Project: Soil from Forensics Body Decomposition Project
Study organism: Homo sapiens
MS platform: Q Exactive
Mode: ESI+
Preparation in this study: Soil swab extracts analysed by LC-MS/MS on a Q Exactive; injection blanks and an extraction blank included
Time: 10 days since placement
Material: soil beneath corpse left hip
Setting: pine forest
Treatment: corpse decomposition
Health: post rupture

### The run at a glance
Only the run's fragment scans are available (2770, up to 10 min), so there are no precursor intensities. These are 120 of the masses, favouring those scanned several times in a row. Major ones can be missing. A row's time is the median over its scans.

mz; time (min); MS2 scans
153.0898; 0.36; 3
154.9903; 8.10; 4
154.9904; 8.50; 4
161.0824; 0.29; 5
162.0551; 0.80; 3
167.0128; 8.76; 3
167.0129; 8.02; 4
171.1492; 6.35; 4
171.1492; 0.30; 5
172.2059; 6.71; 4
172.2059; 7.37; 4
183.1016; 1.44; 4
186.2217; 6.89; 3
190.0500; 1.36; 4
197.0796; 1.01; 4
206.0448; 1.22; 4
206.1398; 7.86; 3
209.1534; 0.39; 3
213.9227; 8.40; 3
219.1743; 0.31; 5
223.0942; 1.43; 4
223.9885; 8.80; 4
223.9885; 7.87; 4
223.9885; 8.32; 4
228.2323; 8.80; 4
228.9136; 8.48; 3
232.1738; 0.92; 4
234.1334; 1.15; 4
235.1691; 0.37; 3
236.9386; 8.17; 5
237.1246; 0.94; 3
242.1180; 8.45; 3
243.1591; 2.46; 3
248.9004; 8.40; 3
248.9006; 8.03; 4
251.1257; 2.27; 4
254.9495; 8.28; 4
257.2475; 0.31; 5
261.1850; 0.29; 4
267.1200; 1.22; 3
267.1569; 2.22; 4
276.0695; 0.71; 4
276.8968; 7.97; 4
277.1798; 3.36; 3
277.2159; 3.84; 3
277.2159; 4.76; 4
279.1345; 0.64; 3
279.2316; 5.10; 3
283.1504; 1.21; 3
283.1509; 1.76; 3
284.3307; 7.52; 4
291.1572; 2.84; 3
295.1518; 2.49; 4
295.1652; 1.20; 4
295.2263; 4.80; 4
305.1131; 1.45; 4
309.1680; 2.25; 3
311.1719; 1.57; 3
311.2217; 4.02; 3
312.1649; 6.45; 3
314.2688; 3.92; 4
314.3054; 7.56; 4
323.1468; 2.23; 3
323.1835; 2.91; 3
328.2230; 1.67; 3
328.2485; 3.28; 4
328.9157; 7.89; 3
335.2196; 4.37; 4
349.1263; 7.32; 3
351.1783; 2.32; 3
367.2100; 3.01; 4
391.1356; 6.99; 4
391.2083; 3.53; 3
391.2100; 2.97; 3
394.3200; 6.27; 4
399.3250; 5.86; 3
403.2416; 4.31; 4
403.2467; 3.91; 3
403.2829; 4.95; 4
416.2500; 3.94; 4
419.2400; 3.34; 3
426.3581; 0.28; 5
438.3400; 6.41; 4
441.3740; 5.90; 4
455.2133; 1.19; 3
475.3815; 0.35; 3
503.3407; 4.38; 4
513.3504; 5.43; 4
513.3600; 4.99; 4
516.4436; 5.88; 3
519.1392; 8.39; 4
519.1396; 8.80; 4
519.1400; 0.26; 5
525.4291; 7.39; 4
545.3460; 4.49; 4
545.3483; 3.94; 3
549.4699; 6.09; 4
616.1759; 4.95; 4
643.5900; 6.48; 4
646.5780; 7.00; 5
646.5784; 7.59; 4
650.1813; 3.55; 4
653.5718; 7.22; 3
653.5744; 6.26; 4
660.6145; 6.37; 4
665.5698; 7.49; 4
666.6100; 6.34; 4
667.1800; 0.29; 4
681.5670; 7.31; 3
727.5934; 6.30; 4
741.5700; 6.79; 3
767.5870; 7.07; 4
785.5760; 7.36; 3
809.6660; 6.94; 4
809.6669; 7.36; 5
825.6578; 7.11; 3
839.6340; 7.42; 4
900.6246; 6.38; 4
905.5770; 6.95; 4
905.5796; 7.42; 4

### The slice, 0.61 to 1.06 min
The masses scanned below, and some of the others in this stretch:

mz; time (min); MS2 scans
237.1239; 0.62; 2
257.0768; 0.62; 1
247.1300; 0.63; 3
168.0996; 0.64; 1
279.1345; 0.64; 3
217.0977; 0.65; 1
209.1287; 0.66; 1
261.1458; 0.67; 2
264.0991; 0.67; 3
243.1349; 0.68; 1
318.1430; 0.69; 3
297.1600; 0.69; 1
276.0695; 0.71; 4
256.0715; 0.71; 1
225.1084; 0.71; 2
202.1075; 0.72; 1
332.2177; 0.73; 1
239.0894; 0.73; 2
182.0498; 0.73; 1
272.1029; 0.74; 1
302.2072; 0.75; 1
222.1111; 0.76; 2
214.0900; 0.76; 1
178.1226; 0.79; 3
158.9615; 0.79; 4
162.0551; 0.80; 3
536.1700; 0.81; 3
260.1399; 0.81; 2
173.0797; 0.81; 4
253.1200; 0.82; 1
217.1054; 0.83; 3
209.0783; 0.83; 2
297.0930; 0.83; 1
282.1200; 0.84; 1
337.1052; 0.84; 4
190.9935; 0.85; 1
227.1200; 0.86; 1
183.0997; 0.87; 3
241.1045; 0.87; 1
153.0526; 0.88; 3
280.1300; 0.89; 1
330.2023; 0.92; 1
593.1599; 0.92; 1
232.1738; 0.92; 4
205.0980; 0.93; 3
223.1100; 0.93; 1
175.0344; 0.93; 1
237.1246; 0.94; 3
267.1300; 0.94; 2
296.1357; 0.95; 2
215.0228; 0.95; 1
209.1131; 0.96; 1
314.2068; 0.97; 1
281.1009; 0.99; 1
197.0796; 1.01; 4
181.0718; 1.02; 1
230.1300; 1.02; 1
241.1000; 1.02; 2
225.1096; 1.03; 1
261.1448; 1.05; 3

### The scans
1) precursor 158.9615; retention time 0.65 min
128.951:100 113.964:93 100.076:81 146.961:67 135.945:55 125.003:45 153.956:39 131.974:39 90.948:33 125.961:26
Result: Reads as salt cluster ion.

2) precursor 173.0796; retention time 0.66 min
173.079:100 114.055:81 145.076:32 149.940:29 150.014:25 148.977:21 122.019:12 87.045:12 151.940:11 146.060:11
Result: Small ions: 114.055 C5H8NO2+, 87.045 C4H7O2+. Formula: undetermined. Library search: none.

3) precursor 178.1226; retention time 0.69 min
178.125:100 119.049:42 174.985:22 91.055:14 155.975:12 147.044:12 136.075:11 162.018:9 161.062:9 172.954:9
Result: Mass differences fit C3H6 to 136.075, C3H9N to 119.049. Small ions: 91.055 C7H7+. Formula: undetermined. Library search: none.

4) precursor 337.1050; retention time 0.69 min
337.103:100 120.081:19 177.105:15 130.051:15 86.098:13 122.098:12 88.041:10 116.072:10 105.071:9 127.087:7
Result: Small ions: 120.081 C8H10N+, 88.041 C3H6NO2+. Formula: undetermined. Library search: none.

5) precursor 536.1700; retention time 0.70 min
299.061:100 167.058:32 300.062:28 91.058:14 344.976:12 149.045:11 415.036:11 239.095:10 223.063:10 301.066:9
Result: Reads as siloxane background ion.

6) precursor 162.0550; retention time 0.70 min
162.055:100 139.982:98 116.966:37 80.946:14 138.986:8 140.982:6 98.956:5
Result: Tentative composition C9H8NO2+. The call may need more than this one scan. Much of the strong signal is not assigned to this ion.

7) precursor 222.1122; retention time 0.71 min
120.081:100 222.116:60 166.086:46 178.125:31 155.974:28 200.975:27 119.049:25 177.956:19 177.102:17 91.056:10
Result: Small ions: 120.081 C8H10N+. Formula: undetermined. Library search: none.

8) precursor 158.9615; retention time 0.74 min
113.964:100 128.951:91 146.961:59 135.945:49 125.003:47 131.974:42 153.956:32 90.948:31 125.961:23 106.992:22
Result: Reads as salt cluster ion.

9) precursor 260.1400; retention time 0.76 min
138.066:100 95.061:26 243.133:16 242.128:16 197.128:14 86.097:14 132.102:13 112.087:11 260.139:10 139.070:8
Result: Tentative composition C14H18N3O2+.
Peaks: 260.139 precursor; 242.128 C14H16N3O+; 138.066 C6H8N3O+; 132.102 C6H14NO2+; 112.087 C5H10N3+; 95.061 C5H7N2+; 86.097 C5H12N+

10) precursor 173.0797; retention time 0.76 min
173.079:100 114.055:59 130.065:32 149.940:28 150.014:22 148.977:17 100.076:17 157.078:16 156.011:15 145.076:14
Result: Small ions: 114.055 C5H8NO2+. Formula: undetermined. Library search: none.

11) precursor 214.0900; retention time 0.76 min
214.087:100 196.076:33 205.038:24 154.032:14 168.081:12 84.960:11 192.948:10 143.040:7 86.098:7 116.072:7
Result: Formula: undetermined. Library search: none.

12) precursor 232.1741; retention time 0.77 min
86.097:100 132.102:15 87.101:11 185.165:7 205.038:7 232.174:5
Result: Likely formula C11H22N2O3 ([M+H]+, ion C11H23N2O3+). Likely class: Carboxylic acids and derivatives. What was isolated is the M+1 isotope of that ion.

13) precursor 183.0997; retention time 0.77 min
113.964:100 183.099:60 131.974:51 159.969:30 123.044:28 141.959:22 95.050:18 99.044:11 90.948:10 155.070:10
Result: Tentative composition C6H11N6O+. The call may need more than this one scan. Much of the strong signal is not assigned to this ion.

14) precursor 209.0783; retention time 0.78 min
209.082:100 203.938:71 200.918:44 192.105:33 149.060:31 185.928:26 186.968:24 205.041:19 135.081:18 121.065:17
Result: Formula: undetermined. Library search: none.

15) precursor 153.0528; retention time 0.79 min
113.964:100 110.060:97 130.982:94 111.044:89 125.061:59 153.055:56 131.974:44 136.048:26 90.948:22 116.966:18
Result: The ion is C8H9O3+. Much of the strong signal is not assigned to this ion.

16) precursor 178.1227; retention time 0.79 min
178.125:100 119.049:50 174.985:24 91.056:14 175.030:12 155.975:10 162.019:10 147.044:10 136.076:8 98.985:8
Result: Mass differences fit C3H6 to 136.076, C3H9N to 119.049. Formula: undetermined. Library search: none.

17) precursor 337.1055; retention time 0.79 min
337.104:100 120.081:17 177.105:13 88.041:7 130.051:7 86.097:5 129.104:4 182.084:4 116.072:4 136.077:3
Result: Small ions: 136.077 C8H10NO+, 130.051 C5H8NO3+, 120.081 C8H10N+, 116.072 C5H10NO2+, 86.097 C5H12N+. Formula: undetermined. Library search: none.

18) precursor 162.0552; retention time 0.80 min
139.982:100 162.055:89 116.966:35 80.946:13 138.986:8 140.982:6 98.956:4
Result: Tentative composition C9H8NO2+. The call may need more than this one scan. Much of the strong signal is not assigned to this ion.

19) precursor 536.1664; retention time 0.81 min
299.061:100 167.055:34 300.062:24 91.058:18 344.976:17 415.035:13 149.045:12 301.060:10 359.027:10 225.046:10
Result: Reads as siloxane background ion.

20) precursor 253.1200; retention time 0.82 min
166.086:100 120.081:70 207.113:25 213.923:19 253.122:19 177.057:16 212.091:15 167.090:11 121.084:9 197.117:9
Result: Small ions: 120.081 C8H10N+. Formula: undetermined. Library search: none.

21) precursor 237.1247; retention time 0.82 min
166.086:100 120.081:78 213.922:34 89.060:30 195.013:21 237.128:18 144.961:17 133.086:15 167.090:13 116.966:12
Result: Small ions: 120.081 C8H10N+, 89.060 C4H9O2+. Formula: undetermined. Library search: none.

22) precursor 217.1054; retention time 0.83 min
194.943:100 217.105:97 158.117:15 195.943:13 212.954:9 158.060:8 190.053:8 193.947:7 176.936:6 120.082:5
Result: Reads as inorganic or metal-containing ion. This scan alone may not settle the call.

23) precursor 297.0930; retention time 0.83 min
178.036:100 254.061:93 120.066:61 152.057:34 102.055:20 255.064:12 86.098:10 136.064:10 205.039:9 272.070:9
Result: Small ions: 120.066 C4H10NO3+, 102.055 C4H8NO2+. Formula: undetermined. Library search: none.

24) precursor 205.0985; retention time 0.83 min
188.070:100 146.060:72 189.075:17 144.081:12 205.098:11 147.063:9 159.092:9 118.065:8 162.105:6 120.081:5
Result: Likely Tryptophan, NC(Cc1c[nH]c2ccccc12)C(=O)O (C11H12N2O2, [M+H]+). Likely class: Indoles and derivatives.
Peaks: 205.098 precursor; 188.070 C11H10NO2+; 159.092 C10H11N2+ tryptophan immonium; 146.060 C9H8NO+; 144.081 C10H10N+; 120.081 C8H10N+; 118.065 C8H8N+ (*c1c[nH]c2ccccc12)
Chance of each structure for C11H12N2O2 [M+H]+: 82% Tryptophan, NC(Cc1c[nH]c2ccccc12)C(=O)O; 18% other

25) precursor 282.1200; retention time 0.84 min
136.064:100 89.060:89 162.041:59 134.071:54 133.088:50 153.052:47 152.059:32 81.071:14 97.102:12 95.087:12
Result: Mass differences fit C6H10O4 to 136.064. Small ions: 89.060 C4H9O2+, 81.071 C6H9+. Formula: undetermined. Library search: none.

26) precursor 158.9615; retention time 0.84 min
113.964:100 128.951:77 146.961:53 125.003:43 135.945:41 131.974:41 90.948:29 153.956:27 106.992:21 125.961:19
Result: Reads as salt cluster ion.

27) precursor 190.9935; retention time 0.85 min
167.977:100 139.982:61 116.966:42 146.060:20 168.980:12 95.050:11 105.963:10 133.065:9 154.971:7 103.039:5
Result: Reads as inorganic or metal-containing ion.

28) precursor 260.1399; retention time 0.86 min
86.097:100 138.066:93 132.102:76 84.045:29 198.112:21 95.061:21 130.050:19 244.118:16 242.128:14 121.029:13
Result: Tentative composition C14H18N3O2+.
Peaks: 242.128 C14H16N3O+; 138.066 C6H8N3O+; 132.102 C6H14NO2+; 121.029 C7H5O2+; 95.061 C5H7N2+; 86.097 C5H12N+; 84.045 C4H6NO+

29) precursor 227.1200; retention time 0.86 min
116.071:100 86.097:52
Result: Small ions: 86.097 C5H12N+. Formula: undetermined. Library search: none.

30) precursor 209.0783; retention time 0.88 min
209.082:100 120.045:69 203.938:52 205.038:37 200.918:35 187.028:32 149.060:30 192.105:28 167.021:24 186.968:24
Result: Formula: undetermined. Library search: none.

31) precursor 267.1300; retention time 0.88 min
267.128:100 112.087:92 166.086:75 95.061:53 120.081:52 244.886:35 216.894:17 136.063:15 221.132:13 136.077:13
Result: Small ions: 136.077 C8H10NO+, 95.061 C5H7N2+. Formula: undetermined. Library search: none.

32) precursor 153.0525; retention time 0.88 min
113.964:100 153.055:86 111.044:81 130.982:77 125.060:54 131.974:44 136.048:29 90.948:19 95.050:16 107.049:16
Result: The ion is C8H9O3+.

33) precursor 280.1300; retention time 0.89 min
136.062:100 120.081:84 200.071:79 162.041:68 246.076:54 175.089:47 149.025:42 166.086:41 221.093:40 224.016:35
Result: Tentatively asparaginyl-phenylalanine, NC(=O)CC(N)C(=O)NC(Cc1ccccc1)C(=O)O or a related isomer (C13H17N3O4, [M+H]+). Likely class: Carboxylic acids and derivatives.
Peaks: 221.093 C11H13N2O3+; 200.071 C12H10NO2+; 166.086 C9H12NO2+; 136.062 C4H10NO4+; 120.081 C8H10N+

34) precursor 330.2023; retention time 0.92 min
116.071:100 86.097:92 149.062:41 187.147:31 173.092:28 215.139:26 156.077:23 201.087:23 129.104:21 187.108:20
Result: Tentative composition C15H28N3O5+. Likely class: Carboxylic acids and derivatives.
Peaks: 215.139 C10H19N2O3+; 201.087 C8H13N2O4+; 187.108 C8H15N2O3+; 173.092 C7H13N2O3+; 156.077 C6H10N3O2+; 116.071 C5H10NO2+; 86.097 C5H12N+
Chance of each structure for C15H27N3O5 [M+H]+: 19% Ile-Thr-Pro, CCC(C)C(N)C(=O)NC(C(=O)N1CCCC1C(=O)O)C(C)O; 9% Thr-Ile-Pro, CCC(C)C(NC(=O)C(N)C(C)O)C(=O)N1CCCC1C(=O)O; 5% Leu-Thr-Pro, CC(C)CC(N)C(=O)NC(C(=O)N1CCCC1C(=O)O)C(C)O; 5% Thr-Leu-Pro, CC(C)CC(NC(=O)C(N)C(C)O)C(=O)N1CCCC1C(=O)O; 3% CCC(C)C(N)C(=O)NC(CCO)C(=O)N1CCCC1C(=O)O (in silico); 59% other

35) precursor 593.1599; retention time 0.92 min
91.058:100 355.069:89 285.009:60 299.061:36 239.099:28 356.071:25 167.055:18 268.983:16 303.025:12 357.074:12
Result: Reads as siloxane background ion.

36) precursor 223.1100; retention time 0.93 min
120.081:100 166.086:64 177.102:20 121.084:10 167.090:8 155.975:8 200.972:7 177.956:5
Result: Tentatively Glycyl-phenylalanine, NCC(=O)NC(Cc1ccccc1)C(=O)O or a related isomer (C11H14N2O3, [M+H]+).
Peaks: 177.102 C10H13N2O+; 166.086 C9H12NO2+; 120.081 C8H10N+
Chance of each structure for C11H14N2O3 [M+H]+: 11% Glycyl-phenylalanine, NCC(=O)NC(Cc1ccccc1)C(=O)O; 89% other

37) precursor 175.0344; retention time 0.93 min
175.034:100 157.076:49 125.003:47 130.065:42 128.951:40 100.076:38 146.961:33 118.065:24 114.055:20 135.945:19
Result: Formula: undetermined. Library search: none.

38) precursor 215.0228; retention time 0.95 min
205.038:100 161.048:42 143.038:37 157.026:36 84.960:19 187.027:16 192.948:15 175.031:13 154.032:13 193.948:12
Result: Mass differences fit CO to 187.027. Formula: undetermined. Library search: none.

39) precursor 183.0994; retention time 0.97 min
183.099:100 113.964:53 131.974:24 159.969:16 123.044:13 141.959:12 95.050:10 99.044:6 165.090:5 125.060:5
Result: Tentative composition C6H11N6O+. The call may need more than this one scan.

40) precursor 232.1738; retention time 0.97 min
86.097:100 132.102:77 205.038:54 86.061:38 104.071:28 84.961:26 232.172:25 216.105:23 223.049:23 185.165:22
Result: Tentative composition C11H23N2O3+. What was isolated is the M+1 isotope of that ion.

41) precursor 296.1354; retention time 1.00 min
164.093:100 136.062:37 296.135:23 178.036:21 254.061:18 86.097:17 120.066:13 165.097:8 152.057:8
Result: Tentatively N6,N6-Dimethyladenosine, CN(C)c1ncnc2c1ncn2C1OC(CO)C(O)C1O or a related isomer (C12H17N5O4, [M+H]+). Likely class: Purine nucleosides.
Peaks: 296.135 precursor; 178.036 C6H4N5O2+; 164.093 C7H10N5+; 152.057 C5H6N5O+; 120.066 C4H10NO3+; 86.097 C5H12N+

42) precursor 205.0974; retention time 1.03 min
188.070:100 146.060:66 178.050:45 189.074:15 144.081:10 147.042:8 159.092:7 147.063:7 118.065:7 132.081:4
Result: Likely Tryptophan, NC(Cc1c[nH]c2ccccc12)C(=O)O (C11H12N2O2, [M+H]+). Likely class: Indoles and derivatives.
Peaks: 188.070 C11H10NO2+; 159.092 C10H11N2+ tryptophan immonium; 146.060 C9H8NO+; 144.081 C10H10N+; 132.081 C9H10N+ (*Cc1c[nH]c2ccccc12); 118.065 C8H8N+ (*c1c[nH]c2ccccc12)
Chance of each structure for C11H12N2O2 [M+H]+: 82% Tryptophan, NC(Cc1c[nH]c2ccccc12)C(=O)O; 18% other

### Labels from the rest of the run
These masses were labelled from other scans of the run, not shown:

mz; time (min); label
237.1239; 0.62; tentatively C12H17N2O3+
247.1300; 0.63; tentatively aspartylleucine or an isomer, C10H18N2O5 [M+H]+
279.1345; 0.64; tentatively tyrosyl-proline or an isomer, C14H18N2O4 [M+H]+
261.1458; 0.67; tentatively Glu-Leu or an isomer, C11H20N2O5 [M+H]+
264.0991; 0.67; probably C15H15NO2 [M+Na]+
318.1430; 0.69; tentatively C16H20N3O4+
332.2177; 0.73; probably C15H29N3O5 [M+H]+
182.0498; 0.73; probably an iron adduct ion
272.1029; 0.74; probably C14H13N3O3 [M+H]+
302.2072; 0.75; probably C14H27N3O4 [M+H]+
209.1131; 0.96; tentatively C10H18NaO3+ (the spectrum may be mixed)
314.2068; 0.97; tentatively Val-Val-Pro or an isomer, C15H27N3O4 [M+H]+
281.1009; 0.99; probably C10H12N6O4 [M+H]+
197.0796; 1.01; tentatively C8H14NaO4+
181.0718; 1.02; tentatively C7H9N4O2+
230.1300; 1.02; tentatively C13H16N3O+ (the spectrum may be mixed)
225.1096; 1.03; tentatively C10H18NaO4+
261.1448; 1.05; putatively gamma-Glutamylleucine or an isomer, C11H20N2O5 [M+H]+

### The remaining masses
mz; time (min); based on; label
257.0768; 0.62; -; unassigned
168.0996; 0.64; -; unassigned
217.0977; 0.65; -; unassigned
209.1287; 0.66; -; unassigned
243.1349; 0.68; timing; probably [M+H-H2O]+ of the molecule that gives 261.1458 (tentatively Glu-Leu or an isomer)
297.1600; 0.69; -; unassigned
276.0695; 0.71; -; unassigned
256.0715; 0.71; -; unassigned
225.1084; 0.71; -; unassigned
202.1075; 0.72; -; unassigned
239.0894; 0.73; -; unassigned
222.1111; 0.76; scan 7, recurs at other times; unassigned (perhaps background, or a peak's tail)
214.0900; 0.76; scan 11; unassigned
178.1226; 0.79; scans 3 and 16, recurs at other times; unassigned (perhaps background, or a peak's tail)
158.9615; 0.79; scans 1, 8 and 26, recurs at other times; probably a salt cluster ion (perhaps background, or a peak's tail)
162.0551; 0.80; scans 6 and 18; tentatively C9H8NO2+ (the spectrum may be mixed)
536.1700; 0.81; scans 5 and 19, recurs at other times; probably a siloxane background ion (perhaps background, or a peak's tail)
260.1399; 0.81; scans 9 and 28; tentatively C14H18N3O2+
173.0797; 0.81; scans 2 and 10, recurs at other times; unassigned (perhaps background, or a peak's tail)
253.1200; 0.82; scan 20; unassigned
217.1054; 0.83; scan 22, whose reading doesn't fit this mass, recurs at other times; unassigned (perhaps background, or a peak's tail)
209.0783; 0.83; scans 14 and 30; unassigned
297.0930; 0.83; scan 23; unassigned
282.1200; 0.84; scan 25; unassigned
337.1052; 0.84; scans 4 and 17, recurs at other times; unassigned (perhaps background, or a peak's tail)
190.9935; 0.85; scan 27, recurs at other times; probably an inorganic or metal-containing ion (perhaps background, or a peak's tail)
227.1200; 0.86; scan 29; unassigned
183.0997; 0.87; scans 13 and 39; tentatively C6H11N6O+ (the spectrum may be mixed)
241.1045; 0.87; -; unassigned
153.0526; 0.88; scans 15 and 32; probably C8H9O3+ (the spectrum may be mixed)
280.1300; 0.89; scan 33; tentatively asparaginyl-phenylalanine or an isomer, C13H17N3O4 [M+H]+
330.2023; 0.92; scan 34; tentatively C15H28N3O5+
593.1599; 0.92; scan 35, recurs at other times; probably a siloxane background ion (perhaps background, or a peak's tail)
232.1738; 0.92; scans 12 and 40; perhaps an isotope peak of C11H23N2O3+
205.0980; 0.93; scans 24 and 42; likely Tryptophan, C11H12N2O2 [M+H]+
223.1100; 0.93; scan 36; tentatively Glycyl-phenylalanine or an isomer, C11H14N2O3 [M+H]+
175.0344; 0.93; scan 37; unassigned
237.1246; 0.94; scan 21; unassigned
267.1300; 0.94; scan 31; unassigned
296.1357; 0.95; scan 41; tentatively N6,N6-Dimethyladenosine or an isomer, C12H17N5O4 [M+H]+
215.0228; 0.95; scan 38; unassigned
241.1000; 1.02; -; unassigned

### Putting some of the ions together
- At 0.67 min, 2 masses probably come from one molecule, tentatively Glu-Leu or an isomer (C11H20N2O5): 261.1458 [M+H]+ and 243.1349 [M+H-H2O]+.